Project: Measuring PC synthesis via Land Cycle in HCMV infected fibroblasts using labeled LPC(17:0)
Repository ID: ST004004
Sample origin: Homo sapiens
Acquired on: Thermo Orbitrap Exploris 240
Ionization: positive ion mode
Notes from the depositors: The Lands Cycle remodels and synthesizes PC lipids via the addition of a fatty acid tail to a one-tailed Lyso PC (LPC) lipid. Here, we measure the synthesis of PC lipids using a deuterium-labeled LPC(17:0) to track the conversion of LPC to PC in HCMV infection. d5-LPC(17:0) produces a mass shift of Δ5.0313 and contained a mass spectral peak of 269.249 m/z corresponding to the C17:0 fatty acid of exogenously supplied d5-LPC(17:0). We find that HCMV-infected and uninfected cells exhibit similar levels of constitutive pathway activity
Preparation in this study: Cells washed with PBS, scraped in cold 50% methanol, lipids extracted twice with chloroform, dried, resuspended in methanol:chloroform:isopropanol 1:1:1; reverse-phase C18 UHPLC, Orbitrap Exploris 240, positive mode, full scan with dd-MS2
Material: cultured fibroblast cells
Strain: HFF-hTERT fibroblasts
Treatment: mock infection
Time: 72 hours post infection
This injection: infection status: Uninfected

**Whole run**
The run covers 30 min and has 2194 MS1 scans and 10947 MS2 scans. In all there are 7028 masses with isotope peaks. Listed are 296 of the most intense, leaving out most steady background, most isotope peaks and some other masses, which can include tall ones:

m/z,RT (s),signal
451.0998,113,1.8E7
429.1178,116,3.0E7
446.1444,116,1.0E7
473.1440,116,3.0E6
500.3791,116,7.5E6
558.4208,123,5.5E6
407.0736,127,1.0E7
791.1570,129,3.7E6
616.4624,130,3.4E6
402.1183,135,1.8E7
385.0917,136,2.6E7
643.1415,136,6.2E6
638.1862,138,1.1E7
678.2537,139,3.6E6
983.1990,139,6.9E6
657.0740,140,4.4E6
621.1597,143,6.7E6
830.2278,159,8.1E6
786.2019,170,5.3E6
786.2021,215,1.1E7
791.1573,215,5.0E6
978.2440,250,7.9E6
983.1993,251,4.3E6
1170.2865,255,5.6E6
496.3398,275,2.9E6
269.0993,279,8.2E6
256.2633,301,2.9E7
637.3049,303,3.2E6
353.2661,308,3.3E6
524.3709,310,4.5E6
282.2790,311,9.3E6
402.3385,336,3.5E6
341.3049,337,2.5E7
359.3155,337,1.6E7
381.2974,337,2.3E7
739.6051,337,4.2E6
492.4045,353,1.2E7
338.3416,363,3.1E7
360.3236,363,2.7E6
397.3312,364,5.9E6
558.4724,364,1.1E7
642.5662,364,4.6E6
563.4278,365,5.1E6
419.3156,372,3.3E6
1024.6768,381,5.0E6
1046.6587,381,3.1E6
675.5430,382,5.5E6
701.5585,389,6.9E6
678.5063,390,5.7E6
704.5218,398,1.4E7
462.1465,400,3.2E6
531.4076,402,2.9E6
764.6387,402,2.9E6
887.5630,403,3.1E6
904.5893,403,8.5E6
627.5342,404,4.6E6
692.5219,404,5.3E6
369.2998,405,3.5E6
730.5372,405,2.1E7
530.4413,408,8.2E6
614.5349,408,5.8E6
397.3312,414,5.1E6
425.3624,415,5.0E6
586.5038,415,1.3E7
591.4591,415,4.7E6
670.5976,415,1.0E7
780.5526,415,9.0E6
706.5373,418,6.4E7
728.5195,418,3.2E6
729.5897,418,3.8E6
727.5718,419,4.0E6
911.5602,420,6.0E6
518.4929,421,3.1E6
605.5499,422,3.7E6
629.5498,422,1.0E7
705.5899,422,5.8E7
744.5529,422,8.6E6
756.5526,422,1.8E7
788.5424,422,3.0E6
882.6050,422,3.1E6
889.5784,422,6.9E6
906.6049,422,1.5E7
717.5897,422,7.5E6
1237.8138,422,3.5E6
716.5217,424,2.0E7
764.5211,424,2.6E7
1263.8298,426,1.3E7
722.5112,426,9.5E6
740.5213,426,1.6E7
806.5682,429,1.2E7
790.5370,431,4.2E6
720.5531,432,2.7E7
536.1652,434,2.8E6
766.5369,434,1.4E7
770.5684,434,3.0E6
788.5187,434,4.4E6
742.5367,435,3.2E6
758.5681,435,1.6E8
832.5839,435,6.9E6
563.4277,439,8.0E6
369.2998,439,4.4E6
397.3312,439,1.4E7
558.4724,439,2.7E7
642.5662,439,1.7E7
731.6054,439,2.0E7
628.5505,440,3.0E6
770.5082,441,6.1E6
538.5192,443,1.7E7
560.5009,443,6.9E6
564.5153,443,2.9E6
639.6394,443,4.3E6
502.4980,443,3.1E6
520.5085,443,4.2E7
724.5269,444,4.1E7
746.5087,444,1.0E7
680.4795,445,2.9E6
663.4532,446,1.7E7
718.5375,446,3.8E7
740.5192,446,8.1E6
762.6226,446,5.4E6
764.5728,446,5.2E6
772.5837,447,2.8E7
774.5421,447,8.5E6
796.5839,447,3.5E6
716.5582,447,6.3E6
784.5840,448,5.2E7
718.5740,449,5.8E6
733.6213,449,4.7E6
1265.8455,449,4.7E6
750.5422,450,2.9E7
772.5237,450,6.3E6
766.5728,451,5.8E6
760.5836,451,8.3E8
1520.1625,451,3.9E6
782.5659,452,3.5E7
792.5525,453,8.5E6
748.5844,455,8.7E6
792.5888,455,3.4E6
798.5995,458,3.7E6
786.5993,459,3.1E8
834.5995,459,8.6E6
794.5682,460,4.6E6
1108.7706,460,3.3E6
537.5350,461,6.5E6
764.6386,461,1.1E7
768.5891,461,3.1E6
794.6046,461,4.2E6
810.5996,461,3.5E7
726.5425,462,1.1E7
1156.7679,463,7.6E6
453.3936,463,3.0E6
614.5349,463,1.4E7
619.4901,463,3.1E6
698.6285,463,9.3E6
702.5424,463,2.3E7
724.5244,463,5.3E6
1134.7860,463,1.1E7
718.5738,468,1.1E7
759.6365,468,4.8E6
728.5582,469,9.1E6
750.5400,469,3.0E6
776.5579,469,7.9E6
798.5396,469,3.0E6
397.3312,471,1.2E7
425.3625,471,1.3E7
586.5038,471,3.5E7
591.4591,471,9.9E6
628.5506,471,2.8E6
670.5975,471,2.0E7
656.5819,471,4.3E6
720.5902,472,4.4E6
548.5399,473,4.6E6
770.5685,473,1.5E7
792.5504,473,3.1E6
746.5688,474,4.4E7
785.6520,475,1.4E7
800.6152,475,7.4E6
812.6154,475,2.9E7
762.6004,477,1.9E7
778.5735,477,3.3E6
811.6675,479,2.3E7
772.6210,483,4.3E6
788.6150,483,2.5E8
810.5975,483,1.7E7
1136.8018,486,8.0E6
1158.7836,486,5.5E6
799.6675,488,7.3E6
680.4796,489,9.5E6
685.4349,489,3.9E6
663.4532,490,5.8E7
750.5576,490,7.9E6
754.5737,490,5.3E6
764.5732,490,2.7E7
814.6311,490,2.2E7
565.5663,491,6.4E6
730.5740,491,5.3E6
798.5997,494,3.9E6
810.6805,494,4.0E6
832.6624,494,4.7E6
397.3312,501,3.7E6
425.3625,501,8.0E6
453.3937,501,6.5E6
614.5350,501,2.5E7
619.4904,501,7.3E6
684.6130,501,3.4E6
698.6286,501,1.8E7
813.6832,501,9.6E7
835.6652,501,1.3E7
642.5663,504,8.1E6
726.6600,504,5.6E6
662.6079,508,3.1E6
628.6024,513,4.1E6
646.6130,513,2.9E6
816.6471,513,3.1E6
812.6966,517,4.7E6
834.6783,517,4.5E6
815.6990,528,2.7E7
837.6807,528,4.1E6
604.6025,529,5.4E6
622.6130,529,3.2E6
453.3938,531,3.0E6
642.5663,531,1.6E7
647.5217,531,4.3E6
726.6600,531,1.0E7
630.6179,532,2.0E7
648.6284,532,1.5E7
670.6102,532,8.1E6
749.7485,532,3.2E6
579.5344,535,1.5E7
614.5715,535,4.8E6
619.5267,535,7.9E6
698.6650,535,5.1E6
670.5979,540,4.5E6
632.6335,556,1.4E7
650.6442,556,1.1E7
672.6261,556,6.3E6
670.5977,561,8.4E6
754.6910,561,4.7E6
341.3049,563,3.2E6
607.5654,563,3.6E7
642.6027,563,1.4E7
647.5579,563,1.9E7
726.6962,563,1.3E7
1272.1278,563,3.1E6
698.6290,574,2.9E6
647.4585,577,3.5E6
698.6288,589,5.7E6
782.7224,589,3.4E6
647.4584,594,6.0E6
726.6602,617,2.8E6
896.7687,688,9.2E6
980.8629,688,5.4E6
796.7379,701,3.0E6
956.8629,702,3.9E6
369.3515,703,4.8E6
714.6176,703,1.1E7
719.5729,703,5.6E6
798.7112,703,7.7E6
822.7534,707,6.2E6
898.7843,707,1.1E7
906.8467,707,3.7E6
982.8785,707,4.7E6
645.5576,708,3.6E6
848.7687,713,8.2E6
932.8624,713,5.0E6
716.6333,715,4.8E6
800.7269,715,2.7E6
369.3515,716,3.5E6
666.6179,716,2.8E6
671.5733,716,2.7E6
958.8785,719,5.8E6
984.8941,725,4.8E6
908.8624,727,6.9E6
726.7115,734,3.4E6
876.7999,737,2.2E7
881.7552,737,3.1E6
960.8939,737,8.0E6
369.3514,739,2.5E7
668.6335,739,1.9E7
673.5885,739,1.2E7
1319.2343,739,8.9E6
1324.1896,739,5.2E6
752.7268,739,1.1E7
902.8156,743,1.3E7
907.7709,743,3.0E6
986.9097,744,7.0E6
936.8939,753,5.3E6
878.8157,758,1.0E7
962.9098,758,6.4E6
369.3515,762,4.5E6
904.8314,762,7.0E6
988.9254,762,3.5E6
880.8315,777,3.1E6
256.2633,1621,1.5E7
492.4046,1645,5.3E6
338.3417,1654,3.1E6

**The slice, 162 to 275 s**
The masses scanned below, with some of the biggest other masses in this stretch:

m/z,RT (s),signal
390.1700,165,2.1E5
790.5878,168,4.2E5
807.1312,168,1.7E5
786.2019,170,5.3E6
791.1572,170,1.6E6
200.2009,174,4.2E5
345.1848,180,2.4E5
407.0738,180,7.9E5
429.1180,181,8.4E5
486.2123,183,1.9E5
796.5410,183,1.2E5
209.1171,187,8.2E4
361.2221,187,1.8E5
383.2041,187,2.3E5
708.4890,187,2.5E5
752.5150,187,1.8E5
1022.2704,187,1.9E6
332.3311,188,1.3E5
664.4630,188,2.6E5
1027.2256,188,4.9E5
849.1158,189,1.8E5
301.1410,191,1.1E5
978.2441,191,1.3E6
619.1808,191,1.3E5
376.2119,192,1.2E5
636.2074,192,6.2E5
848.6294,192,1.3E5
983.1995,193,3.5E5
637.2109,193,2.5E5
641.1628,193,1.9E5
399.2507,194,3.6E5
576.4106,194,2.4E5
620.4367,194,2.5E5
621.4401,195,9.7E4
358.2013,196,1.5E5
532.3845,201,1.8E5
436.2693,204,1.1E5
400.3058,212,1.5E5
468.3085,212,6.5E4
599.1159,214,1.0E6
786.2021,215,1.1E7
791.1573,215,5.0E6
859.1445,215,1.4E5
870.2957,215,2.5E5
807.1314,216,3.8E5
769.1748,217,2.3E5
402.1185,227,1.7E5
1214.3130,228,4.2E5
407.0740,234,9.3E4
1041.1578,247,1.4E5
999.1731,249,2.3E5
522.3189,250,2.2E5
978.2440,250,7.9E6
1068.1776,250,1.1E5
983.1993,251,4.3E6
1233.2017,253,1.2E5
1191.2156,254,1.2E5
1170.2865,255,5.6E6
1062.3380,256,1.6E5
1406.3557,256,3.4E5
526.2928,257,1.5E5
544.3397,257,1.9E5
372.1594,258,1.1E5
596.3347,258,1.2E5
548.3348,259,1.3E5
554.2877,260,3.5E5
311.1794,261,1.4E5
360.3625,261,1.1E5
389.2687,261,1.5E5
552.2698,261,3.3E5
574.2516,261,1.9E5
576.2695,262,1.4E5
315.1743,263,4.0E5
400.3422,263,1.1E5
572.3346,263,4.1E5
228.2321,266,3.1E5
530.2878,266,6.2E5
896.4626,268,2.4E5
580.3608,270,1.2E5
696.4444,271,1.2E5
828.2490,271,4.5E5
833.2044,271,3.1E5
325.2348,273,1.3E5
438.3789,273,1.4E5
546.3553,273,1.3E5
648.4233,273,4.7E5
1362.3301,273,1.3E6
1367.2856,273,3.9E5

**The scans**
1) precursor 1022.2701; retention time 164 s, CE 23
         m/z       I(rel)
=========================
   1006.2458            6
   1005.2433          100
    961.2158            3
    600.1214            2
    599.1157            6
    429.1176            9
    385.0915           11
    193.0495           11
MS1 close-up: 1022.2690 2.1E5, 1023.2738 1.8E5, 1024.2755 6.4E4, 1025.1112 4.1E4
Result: Best ion formula, uncertain: C52H48NO21+. This ion alone may not settle the call. (p = 0.61)

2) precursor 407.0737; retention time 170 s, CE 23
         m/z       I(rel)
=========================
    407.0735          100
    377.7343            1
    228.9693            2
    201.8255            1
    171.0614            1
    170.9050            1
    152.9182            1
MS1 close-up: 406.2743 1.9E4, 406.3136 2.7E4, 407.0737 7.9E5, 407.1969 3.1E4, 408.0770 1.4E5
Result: Best ion formula, uncertain: C20H16NaO8+. This ion alone may not settle the call.

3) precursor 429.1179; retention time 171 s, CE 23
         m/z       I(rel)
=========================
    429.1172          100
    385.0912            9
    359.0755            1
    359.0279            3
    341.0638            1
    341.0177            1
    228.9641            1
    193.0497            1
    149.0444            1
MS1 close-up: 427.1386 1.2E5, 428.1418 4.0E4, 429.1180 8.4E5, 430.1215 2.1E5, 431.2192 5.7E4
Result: Reads as siloxane background ion. This scan alone may not settle the call. (p = 0.93)

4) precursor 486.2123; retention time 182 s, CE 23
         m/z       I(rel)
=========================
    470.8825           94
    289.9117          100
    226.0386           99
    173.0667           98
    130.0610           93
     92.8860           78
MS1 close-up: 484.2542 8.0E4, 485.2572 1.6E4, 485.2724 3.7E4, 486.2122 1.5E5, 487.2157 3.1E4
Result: Best ion formula, uncertain: C26H32NO8+. This ion alone may not settle the call. Much of the strong signal is not assigned to this ion.

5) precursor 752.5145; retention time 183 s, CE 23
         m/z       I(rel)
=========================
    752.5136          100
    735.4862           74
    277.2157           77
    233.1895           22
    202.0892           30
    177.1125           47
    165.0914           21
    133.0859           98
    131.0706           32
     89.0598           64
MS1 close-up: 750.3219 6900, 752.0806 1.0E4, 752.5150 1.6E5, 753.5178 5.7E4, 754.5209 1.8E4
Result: Fragment formulas: 277.2157 C18H29O2+, 177.1125 C8H17O4+, 133.0859 C6H13O3+, 89.0598 C4H9O2+. Best ion formula, uncertain: C38H74NO13+. (p = 0.79)

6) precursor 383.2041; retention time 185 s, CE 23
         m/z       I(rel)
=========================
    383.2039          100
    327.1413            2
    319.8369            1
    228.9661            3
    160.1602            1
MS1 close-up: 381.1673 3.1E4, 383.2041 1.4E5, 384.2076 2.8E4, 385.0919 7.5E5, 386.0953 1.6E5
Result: Best ion formula, uncertain: C18H32NaO7+.

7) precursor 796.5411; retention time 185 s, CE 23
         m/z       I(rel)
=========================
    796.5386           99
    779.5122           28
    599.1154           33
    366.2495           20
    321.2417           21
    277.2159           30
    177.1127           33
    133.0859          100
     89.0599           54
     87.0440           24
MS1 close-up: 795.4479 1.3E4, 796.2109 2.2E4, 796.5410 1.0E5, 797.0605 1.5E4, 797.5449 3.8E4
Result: Assigned product ions: 321.2417 C20H33O3+, 277.2159 C18H29O2+, 177.1127 C8H17O4+, 133.0859 C6H13O3+, 89.0599 C4H9O2+, 87.0440 C4H7O2+. Best ion formula, uncertain: C40H78NO14+. (p = 0.61).
Chance of each structure for C40H74O14 [M+NH4]+:
CCCCCCCCc1ccc(OCCOCCOCCOCCOCCOCCOCCOCCOCCOCCOCCOCCOCCO)cc1, p=11%
Triton X-100.13, CC(C)(C)CC(C)(C)c1ccc(OCCOCCOCCOCCOCCOCCOCCOCCOCCOCCOCCOCCOCCO)cc1, p=6%
other, p=83%

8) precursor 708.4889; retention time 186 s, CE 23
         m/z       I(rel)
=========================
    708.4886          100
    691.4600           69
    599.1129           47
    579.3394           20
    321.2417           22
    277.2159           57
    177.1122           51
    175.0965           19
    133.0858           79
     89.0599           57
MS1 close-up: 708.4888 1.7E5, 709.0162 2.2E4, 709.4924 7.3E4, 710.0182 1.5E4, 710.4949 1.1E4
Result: Ion C36H70NO12+, likely [M+NH4]+ of C36H66O12; structure open. This scan alone may not settle the call. (p = 0.90).
Chance of each structure for C36H66O12 [M+NH4]+:
CCCCCCCCc1ccc(OCCOCCOCCOCCOCCOCCOCCOCCOCCOCCOCCO)cc1, p=34%
Octoxynol-11, CC(C)(C)CC(C)(C)c1ccc(OCCOCCOCCOCCOCCOCCOCCOCCOCCOCCOCCO)cc1, p=29%
other, p=37%

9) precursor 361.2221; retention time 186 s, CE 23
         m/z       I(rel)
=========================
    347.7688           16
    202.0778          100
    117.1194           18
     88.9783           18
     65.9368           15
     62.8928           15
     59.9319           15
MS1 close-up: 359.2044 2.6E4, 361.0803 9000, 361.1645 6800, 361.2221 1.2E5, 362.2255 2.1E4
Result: Best ion formula, uncertain: C18H33O7+. This ion alone may not settle the call. Much of the strong signal is not assigned to this ion.

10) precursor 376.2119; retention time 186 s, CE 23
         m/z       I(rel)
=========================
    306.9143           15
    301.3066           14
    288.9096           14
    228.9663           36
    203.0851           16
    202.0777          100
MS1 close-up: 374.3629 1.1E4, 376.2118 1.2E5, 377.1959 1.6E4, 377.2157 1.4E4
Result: Best ion formula, uncertain: C21H30NO5+. This ion alone may not settle the call. (p = 0.71)

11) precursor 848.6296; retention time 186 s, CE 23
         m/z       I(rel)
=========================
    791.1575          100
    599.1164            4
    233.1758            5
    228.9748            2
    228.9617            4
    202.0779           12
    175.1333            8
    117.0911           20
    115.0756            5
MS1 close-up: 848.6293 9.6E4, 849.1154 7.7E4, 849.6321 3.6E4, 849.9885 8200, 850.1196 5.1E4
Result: Fragments: 175.1333 C9H19O3+, 117.0911 C6H13O2+. Best ion formula, uncertain: C42H90NO15+. Much of the strong signal is not assigned to this ion.

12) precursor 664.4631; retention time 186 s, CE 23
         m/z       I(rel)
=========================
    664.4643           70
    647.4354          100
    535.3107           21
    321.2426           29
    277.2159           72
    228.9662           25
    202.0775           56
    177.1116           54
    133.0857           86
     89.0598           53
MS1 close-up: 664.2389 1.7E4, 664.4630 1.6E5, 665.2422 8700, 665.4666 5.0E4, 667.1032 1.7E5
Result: Peaks explained: 647.4354 C34H63O11+, 277.2159 C18H29O2+, 177.1116 C8H17O4+, 133.0857 C6H13O3+. Ion C34H66NO11+, likely [M+NH4]+ of C34H62O11; structure open. (p = 0.94). Class: Benzene and substituted derivatives.
Chance of each structure for C34H62O11 [M+NH4]+:
Oxtoxynol-10, CC(C)(C)CC(C)(C)c1ccc(OCCOCCOCCOCCOCCOCCOCCOCCOCCOCCO)cc1, p=50%
CCCCCC(C)(C)c1ccc(OCCOCCOCCOCCOCCOCCOCCOCCOCCOCCO)cc1, p=4%
other, p=46%

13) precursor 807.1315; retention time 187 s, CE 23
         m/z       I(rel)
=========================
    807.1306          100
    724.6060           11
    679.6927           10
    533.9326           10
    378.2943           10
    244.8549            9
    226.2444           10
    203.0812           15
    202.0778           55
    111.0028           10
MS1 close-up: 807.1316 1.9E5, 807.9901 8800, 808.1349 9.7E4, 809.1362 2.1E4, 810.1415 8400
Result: Best ion formula, uncertain: C40H32KO16+. This ion alone may not settle the call.

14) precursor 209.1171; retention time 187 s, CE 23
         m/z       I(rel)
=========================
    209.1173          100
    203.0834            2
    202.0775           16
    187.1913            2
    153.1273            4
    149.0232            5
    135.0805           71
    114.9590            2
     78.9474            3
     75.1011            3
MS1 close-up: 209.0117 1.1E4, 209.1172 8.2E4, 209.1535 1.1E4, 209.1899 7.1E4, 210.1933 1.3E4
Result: Ion C12H17O3+, likely [M+H]+ of C12H16O3; structure open. This scan alone may not settle the call. (p = 0.72) The spectrum may be mixed.

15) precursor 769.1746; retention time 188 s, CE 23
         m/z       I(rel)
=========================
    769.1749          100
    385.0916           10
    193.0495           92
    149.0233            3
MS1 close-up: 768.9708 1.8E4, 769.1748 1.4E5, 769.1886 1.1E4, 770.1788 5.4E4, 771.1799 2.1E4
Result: Comes out with scan 13, and the two masses fit one molecule, C40H32O16, as [M+K]+ there and [M+H]+ here. The ion is then C40H33O16+.

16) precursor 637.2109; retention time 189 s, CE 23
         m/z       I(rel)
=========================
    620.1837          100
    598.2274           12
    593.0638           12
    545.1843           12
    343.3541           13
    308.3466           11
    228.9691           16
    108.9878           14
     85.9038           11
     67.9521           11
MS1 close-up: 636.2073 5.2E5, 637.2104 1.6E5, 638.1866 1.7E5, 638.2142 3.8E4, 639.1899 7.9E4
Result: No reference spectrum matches. Formula candidates: C29H34N4NaO11+, score 0.88. Top candidate: [M+Na]+ of C29H34N4O11. Neutral losses: NH3 to 620.1837.

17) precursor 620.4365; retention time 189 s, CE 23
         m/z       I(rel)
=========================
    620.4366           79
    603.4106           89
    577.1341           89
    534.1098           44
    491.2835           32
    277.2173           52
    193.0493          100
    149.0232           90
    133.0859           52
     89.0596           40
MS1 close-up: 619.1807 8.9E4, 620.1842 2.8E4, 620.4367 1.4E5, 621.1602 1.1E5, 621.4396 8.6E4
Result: Assigned ions: 193.0493 C10H9O4+, 149.0232 C8H5O3+. Ion C32H62NO10+, likely [M+NH4]+ of C32H58O10; structure open. (p = 0.96). Class: Benzene and substituted derivatives.
Chance of each structure for C32H58O10 [M+NH4]+:
Igepal CA, CC(C)(C)CC(C)(C)c1ccc(OCCOCCOCCOCCOCCOCCOCCOCCOCCO)cc1, p=49%
CCCCCCCCc1ccc(OCCOCCOCCOCCOCCOCCOCCOCCOCCO)cc1, p=13%
other, p=38%

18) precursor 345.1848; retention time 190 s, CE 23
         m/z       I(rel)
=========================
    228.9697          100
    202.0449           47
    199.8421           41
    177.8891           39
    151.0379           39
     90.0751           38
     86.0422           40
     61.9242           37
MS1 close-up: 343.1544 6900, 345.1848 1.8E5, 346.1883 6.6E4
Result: Best ion formula, uncertain: C24H25O2+. This scan alone may not settle the call. Much of the strong signal is not assigned to this ion.

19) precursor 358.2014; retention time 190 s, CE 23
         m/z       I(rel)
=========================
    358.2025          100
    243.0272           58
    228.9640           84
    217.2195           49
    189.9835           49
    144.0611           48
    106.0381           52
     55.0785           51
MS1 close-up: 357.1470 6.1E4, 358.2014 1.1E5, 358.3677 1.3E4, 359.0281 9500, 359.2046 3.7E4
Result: Best ion formula, uncertain: C21H28NO4+. This scan alone may not settle the call.

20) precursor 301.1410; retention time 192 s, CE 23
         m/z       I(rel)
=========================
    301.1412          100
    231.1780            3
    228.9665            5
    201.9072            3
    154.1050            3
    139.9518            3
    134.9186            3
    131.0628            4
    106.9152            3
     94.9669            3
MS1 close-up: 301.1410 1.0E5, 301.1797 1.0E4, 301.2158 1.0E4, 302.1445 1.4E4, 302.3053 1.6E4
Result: Ion formula C16H22NaO4+; adduct and structure open. This scan alone may not settle the call.

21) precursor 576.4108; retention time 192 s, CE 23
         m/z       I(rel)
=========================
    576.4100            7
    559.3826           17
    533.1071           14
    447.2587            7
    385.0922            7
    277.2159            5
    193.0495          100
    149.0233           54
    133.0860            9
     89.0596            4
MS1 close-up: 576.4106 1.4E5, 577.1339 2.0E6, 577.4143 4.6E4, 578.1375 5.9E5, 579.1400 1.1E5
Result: Fragments: 559.3826 C30H55O9+, 193.0495 C10H9O4+, 149.0233 C8H5O3+. Ion C30H58NO9+, likely [M+NH4]+ of C30H54O9; structure open. (p = 0.98). Class: Benzene and substituted derivatives.
Chance of each structure for C30H54O9 [M+NH4]+:
Anapoe-X-114, CC(C)(C)CC(C)(C)c1ccc(OCCOCCOCCOCCOCCOCCOCCOCCO)cc1, p=48%
CCCCCCCCc1ccc(OCCOCCOCCOCCOCCOCCOCCOCCO)cc1, p=4%
other, p=48%

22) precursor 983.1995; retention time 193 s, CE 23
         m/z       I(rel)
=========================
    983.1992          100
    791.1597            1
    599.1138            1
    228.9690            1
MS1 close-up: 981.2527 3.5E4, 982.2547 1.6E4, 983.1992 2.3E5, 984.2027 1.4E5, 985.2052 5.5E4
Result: [M+Na]+ of C50H40O20, probably O=C1OCCOC(=O)c2ccc(cc2)C(=O)OCCOC(=O)c2ccc(cc2)C(=O)OCCOC(=O)c2ccc(cc2)C(=O)OCCOC(=O)c2ccc(cc2)C(=O)OCCOC(=O)c2ccc1cc2. This ion alone may not settle the call. (p = 0.75)

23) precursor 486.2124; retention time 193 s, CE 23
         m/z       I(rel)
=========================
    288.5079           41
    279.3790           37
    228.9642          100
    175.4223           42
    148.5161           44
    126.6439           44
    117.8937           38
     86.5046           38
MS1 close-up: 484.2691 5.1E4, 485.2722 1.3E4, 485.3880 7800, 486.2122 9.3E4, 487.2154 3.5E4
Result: Best ion formula, uncertain: C26H32NO8+. This ion alone may not settle the call. Much of the strong signal is not assigned to this ion.

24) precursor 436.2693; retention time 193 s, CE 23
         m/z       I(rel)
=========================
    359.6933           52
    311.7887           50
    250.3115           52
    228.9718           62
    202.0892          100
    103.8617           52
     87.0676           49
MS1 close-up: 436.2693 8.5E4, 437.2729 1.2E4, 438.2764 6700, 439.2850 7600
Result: Best ion formula, uncertain: C24H38NO6+. This ion alone may not settle the call. Much of the strong signal is not assigned to this ion.

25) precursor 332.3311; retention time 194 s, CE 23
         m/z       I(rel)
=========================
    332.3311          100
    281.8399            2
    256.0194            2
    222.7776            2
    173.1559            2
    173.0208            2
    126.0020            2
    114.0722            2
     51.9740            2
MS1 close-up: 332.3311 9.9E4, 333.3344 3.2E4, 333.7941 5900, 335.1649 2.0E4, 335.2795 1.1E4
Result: Best ion formula, uncertain: C23H42N+. This scan alone may not settle the call.

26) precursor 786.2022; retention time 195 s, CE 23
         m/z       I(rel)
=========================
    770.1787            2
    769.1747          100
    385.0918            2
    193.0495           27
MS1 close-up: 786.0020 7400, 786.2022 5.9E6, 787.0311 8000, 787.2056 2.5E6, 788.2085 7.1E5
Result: Appears at about the same time as scan 13, and together they fit one molecule, C40H32O16, as [M+K]+ there and [M+NH4]+ here. Fragment formulas: 769.1747 C40H33O16+, 193.0495 C10H9O4+. [M+NH4]+ of C40H32O16, probably O=C1OCCOC(=O)c2ccc(cc2)C(=O)OCCOC(=O)c2ccc(cc2)C(=O)OCCOC(=O)c2ccc(cc2)C(=O)OCCOC(=O)c2ccc1cc2. (p = 0.72).
Chance of each structure for C40H32O16 [M+NH4]+:
O=C1OCCOC(=O)c2ccc(cc2)C(=O)OCCOC(=O)c2ccc(cc2)C(=O)OCCOC(=O)c2ccc(cc2)C(=O)OCCOC(=O)c2ccc1cc2, p=72%
other, p=28%

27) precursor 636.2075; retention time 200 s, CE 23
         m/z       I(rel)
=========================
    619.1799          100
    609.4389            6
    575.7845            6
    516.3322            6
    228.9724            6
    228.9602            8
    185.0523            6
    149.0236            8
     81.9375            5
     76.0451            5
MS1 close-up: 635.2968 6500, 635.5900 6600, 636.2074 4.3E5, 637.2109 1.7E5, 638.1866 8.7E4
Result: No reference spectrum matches. Formula candidates: C30H34F3N3O7P+, score 0.11.

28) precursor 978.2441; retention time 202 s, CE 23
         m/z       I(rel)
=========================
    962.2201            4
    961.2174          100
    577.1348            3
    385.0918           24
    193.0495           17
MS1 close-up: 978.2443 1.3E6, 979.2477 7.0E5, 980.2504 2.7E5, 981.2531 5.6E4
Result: Assigned product ions: 961.2174 C50H41O20+, 385.0918 C20H17O8+, 193.0495 C10H9O4+. [M+NH4]+ of C50H40O20, probably O=C1OCCOC(=O)c2ccc(cc2)C(=O)OCCOC(=O)c2ccc(cc2)C(=O)OCCOC(=O)c2ccc(cc2)C(=O)OCCOC(=O)c2ccc(cc2)C(=O)OCCOC(=O)c2ccc1cc2. (p = 0.80).
Chance of each structure for C50H40O20 [M+NH4]+:
O=C1OCCOC(=O)c2ccc(cc2)C(=O)OCCOC(=O)c2ccc(cc2)C(=O)OCCOC(=O)c2ccc(cc2)C(=O)OCCOC(=O)c2ccc(cc2)C(=O)OCCOC(=O)c2ccc1cc2, p=80%
other, p=20%

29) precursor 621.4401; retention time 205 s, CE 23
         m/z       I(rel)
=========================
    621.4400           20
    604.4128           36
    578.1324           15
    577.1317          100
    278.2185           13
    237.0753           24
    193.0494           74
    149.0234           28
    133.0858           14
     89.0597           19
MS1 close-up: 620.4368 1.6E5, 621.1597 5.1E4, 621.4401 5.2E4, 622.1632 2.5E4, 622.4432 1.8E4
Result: Best ion formula, uncertain: C32H62NO10+. The selected precursor is its M+1 isotope peak. The spectrum may be mixed.

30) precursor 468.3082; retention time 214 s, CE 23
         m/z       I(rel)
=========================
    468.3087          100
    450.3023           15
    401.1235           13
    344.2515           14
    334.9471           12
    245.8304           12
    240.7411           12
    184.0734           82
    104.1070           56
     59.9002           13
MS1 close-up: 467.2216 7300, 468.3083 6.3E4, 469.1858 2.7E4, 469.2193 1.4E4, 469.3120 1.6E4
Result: Assigned ions: 184.0734 C5H15NO4P+, 104.1070 C5H14NO+. Fragments are those of a lysophosphatidylcholine. Mass fits LPC 14:0, C22H46NO7P, as [M+H]+. The spectrum gives chain length, not branching or attachment site.

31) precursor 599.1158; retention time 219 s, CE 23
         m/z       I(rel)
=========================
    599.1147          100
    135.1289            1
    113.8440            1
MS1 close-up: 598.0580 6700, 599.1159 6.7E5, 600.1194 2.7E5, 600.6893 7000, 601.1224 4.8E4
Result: Best ion formula, uncertain: C30H24NaO12+. This scan alone may not settle the call.

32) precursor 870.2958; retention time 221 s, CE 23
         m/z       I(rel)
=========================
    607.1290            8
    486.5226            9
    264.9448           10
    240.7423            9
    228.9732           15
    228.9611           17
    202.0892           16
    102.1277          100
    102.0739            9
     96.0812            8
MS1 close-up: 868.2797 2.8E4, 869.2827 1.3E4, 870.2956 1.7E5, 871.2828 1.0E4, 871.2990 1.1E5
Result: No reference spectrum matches. Formula: undetermined.

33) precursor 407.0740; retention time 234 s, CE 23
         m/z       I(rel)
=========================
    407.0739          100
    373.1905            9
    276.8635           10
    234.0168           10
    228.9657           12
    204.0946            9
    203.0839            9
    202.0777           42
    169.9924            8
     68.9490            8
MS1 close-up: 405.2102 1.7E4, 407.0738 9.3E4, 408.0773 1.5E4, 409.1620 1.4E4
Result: Best ion formula, uncertain: C20H16NaO8+. This ion alone may not settle the call.

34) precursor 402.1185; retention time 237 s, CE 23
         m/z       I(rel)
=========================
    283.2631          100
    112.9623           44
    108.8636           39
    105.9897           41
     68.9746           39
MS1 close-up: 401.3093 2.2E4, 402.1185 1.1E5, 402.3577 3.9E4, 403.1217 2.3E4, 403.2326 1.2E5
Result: Best ion formula, uncertain: C20H20NO8+. This ion alone may not settle the call.

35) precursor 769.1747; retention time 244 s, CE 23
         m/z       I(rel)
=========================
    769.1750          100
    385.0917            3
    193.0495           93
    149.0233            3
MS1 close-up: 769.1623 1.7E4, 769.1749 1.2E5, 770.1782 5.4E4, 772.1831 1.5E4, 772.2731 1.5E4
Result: This mass peaks at the same time as that of scan 26, and the two masses fit one molecule, C40H32O16, as [M+NH4]+ there and [M+H]+ here. That would make the ion C40H33O16+.

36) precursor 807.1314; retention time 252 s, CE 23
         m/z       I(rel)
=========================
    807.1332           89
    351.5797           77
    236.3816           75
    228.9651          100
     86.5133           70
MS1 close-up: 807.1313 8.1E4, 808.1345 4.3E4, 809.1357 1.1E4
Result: This mass peaks at the same time as that of scan 26, and together they fit one molecule, C40H32O16, as [M+NH4]+ there and [M+K]+ here. The ion is then C40H32KO16+.

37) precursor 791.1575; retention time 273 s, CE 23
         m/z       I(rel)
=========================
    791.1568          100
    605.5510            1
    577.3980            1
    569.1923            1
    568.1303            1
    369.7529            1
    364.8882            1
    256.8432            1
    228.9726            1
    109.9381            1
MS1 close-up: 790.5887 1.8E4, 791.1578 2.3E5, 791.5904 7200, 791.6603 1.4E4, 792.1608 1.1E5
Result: This mass peaks at the same time as that of scan 26, and the two masses fit one molecule, C40H32O16, as [M+NH4]+ there and [M+Na]+ here. So this ion is probably C40H32NaO16+.

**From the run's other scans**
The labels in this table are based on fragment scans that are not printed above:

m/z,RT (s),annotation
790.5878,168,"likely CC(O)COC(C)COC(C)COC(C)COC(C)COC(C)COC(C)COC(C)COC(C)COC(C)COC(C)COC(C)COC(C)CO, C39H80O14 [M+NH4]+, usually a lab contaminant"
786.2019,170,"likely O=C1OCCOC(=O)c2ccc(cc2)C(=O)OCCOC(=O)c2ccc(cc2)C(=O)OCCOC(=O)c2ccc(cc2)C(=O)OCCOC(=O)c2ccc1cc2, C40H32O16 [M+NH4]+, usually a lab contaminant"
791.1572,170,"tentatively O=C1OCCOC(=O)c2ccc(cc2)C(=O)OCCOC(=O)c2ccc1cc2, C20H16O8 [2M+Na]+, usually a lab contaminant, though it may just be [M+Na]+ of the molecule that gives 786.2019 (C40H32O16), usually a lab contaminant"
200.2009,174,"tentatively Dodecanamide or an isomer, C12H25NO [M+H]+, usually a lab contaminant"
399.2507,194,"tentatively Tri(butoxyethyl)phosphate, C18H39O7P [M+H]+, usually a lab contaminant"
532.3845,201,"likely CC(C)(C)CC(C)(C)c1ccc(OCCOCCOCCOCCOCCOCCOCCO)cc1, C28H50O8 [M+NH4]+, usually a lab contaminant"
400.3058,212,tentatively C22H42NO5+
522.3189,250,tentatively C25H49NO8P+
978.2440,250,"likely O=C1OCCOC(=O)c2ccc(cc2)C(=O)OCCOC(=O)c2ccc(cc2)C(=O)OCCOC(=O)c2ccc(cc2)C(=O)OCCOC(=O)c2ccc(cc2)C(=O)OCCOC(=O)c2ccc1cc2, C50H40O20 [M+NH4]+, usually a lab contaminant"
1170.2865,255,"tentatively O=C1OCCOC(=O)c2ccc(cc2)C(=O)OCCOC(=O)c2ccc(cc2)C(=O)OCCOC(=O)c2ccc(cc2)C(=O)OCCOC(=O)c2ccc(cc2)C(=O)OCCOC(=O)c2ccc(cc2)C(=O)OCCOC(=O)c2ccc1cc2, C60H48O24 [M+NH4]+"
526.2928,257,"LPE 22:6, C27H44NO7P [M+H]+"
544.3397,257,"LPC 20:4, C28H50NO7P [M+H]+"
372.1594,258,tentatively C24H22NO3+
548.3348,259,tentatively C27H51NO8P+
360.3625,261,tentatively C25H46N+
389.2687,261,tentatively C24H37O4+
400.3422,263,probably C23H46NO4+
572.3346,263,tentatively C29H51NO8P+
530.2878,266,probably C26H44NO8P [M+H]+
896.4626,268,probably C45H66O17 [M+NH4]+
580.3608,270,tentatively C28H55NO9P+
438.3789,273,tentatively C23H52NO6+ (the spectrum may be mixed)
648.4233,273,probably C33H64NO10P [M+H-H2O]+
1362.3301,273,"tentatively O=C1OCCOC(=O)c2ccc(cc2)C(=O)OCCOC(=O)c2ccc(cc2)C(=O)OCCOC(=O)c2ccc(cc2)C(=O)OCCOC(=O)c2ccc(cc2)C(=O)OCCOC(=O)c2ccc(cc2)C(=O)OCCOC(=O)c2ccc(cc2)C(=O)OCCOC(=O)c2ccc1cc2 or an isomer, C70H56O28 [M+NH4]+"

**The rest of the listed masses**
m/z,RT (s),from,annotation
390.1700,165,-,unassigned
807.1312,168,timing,"probably [M+K]+ of the molecule that gives 786.2019 (C40H32O16), usually a lab contaminant"
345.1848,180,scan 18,tentatively C24H25O2+ (the spectrum may be mixed)
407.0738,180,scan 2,tentatively C20H16NaO8+
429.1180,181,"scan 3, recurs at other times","probably a siloxane background ion (perhaps background, or a peak's tail)"
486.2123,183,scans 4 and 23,tentatively C26H32NO8+ (the spectrum may be mixed)
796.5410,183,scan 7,tentatively C40H78NO14+
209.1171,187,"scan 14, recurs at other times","probably C12H16O3 [M+H]+ (the spectrum may be mixed) (perhaps background, or a peak's tail)"
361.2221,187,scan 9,tentatively C18H33O7+ (the spectrum may be mixed)
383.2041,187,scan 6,tentatively C18H32NaO7+
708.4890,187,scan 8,probably C36H66O12 [M+NH4]+
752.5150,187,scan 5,tentatively C38H74NO13+
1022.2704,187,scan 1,tentatively C52H48NO21+
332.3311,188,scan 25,tentatively C23H42N+
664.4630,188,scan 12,probably C34H62O11 [M+NH4]+
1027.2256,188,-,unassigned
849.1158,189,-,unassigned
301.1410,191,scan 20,probably C16H22NaO4+
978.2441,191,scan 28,"likely O=C1OCCOC(=O)c2ccc(cc2)C(=O)OCCOC(=O)c2ccc(cc2)C(=O)OCCOC(=O)c2ccc(cc2)C(=O)OCCOC(=O)c2ccc(cc2)C(=O)OCCOC(=O)c2ccc1cc2, C50H40O20 [M+NH4]+, usually a lab contaminant"
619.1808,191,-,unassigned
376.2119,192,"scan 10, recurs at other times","tentatively C21H30NO5+ (perhaps background, or a peak's tail)"
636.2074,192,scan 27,unassigned
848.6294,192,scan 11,tentatively C42H90NO15+ (the spectrum may be mixed)
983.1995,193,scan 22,"likely O=C1OCCOC(=O)c2ccc(cc2)C(=O)OCCOC(=O)c2ccc(cc2)C(=O)OCCOC(=O)c2ccc(cc2)C(=O)OCCOC(=O)c2ccc(cc2)C(=O)OCCOC(=O)c2ccc1cc2, C50H40O20 [M+Na]+, usually a lab contaminant"
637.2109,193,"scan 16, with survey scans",probably an isotope peak of 636.2074
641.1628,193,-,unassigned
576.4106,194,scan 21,probably C30H54O9 [M+NH4]+
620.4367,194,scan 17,probably C32H58O10 [M+NH4]+
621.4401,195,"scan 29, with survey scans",probably an isotope peak of 620.4367
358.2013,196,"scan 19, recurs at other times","tentatively C21H28NO4+ (perhaps background, or a peak's tail)"
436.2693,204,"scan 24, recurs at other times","tentatively C24H38NO6+ (the spectrum may be mixed) (perhaps background, or a peak's tail)"
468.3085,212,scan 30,"LPC 14:0, C22H46NO7P [M+H]+"
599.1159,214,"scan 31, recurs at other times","tentatively C30H24NaO12+ (perhaps background, or a peak's tail)"
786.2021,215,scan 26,"likely O=C1OCCOC(=O)c2ccc(cc2)C(=O)OCCOC(=O)c2ccc(cc2)C(=O)OCCOC(=O)c2ccc(cc2)C(=O)OCCOC(=O)c2ccc1cc2, C40H32O16 [M+NH4]+, usually a lab contaminant"
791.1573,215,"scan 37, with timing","probably [M+Na]+ of the molecule that gives 786.2021 (C40H32O16), usually a lab contaminant"
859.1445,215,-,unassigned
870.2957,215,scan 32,unassigned
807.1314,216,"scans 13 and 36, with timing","probably [M+K]+ of the molecule that gives 786.2021 (C40H32O16), usually a lab contaminant"
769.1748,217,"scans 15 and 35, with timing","probably [M+H]+ of the molecule that gives 786.2021 (C40H32O16), usually a lab contaminant"
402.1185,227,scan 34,tentatively C20H20NO8+
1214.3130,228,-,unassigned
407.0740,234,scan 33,tentatively C20H16NaO8+
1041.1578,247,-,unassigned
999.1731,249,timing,"probably [M+K]+ of the molecule that gives 978.2440 (C50H40O20), usually a lab contaminant"
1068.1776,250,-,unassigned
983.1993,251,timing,"probably [M+Na]+ of the molecule that gives 978.2440 (C50H40O20), usually a lab contaminant"
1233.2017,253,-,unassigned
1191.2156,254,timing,probably [M+K]+ of the molecule that gives 1170.2865 (C60H48O24)
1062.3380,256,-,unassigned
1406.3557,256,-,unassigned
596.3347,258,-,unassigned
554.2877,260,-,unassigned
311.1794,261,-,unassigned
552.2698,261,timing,probably [M+Na]+ of the molecule that gives 530.2878 (C26H44NO8P)
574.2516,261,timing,probably [M+2Na-H]+ of the molecule that gives 530.2878 (C26H44NO8P)
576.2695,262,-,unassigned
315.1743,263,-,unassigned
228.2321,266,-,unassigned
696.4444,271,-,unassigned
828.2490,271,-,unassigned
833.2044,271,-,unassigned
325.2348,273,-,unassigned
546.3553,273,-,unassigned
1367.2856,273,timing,probably [M+Na]+ of the molecule that gives 1362.3301 (C70H56O28)

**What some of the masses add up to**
- At 170 s, 2 masses probably come from one molecule, likely O=C1OCCOC(=O)c2ccc(cc2)C(=O)OCCOC(=O)c2ccc(cc2)C(=O)OCCOC(=O)c2ccc(cc2)C(=O)OCCOC(=O)c2ccc1cc2 (C40H32O16), usually a lab contaminant: 786.2019 [M+NH4]+ and 807.1312 [M+K]+.
- At 215 s, 4 masses probably come from one molecule, likely O=C1OCCOC(=O)c2ccc(cc2)C(=O)OCCOC(=O)c2ccc(cc2)C(=O)OCCOC(=O)c2ccc(cc2)C(=O)OCCOC(=O)c2ccc1cc2 (C40H32O16), usually a lab contaminant: 786.2021 [M+NH4]+, 769.1748 [M+H]+, 791.1573 [M+Na]+ and 807.1314 [M+K]+.
- At 250 s, 3 masses probably come from one molecule, likely O=C1OCCOC(=O)c2ccc(cc2)C(=O)OCCOC(=O)c2ccc(cc2)C(=O)OCCOC(=O)c2ccc(cc2)C(=O)OCCOC(=O)c2ccc(cc2)C(=O)OCCOC(=O)c2ccc1cc2 (C50H40O20), usually a lab contaminant: 978.2440 [M+NH4]+, 983.1993 [M+Na]+ and 999.1731 [M+K]+.
- At 255 s, 2 masses probably come from one molecule, tentatively O=C1OCCOC(=O)c2ccc(cc2)C(=O)OCCOC(=O)c2ccc(cc2)C(=O)OCCOC(=O)c2ccc(cc2)C(=O)OCCOC(=O)c2ccc(cc2)C(=O)OCCOC(=O)c2ccc(cc2)C(=O)OCCOC(=O)c2ccc1cc2 (C60H48O24): 1170.2865 [M+NH4]+ and 1191.2156 [M+K]+.
- At 266 s, 3 masses probably come from one molecule, C26H44NO8P: 530.2878 [M+H]+, 552.2698 [M+Na]+ and 574.2516 [M+2Na-H]+.
- At 273 s, 2 masses probably come from one molecule, tentatively O=C1OCCOC(=O)c2ccc(cc2)C(=O)OCCOC(=O)c2ccc(cc2)C(=O)OCCOC(=O)c2ccc(cc2)C(=O)OCCOC(=O)c2ccc(cc2)C(=O)OCCOC(=O)c2ccc(cc2)C(=O)OCCOC(=O)c2ccc(cc2)C(=O)OCCOC(=O)c2ccc1cc2 or an isomer (C70H56O28): 1362.3301 [M+NH4]+ and 1367.2856 [M+Na]+.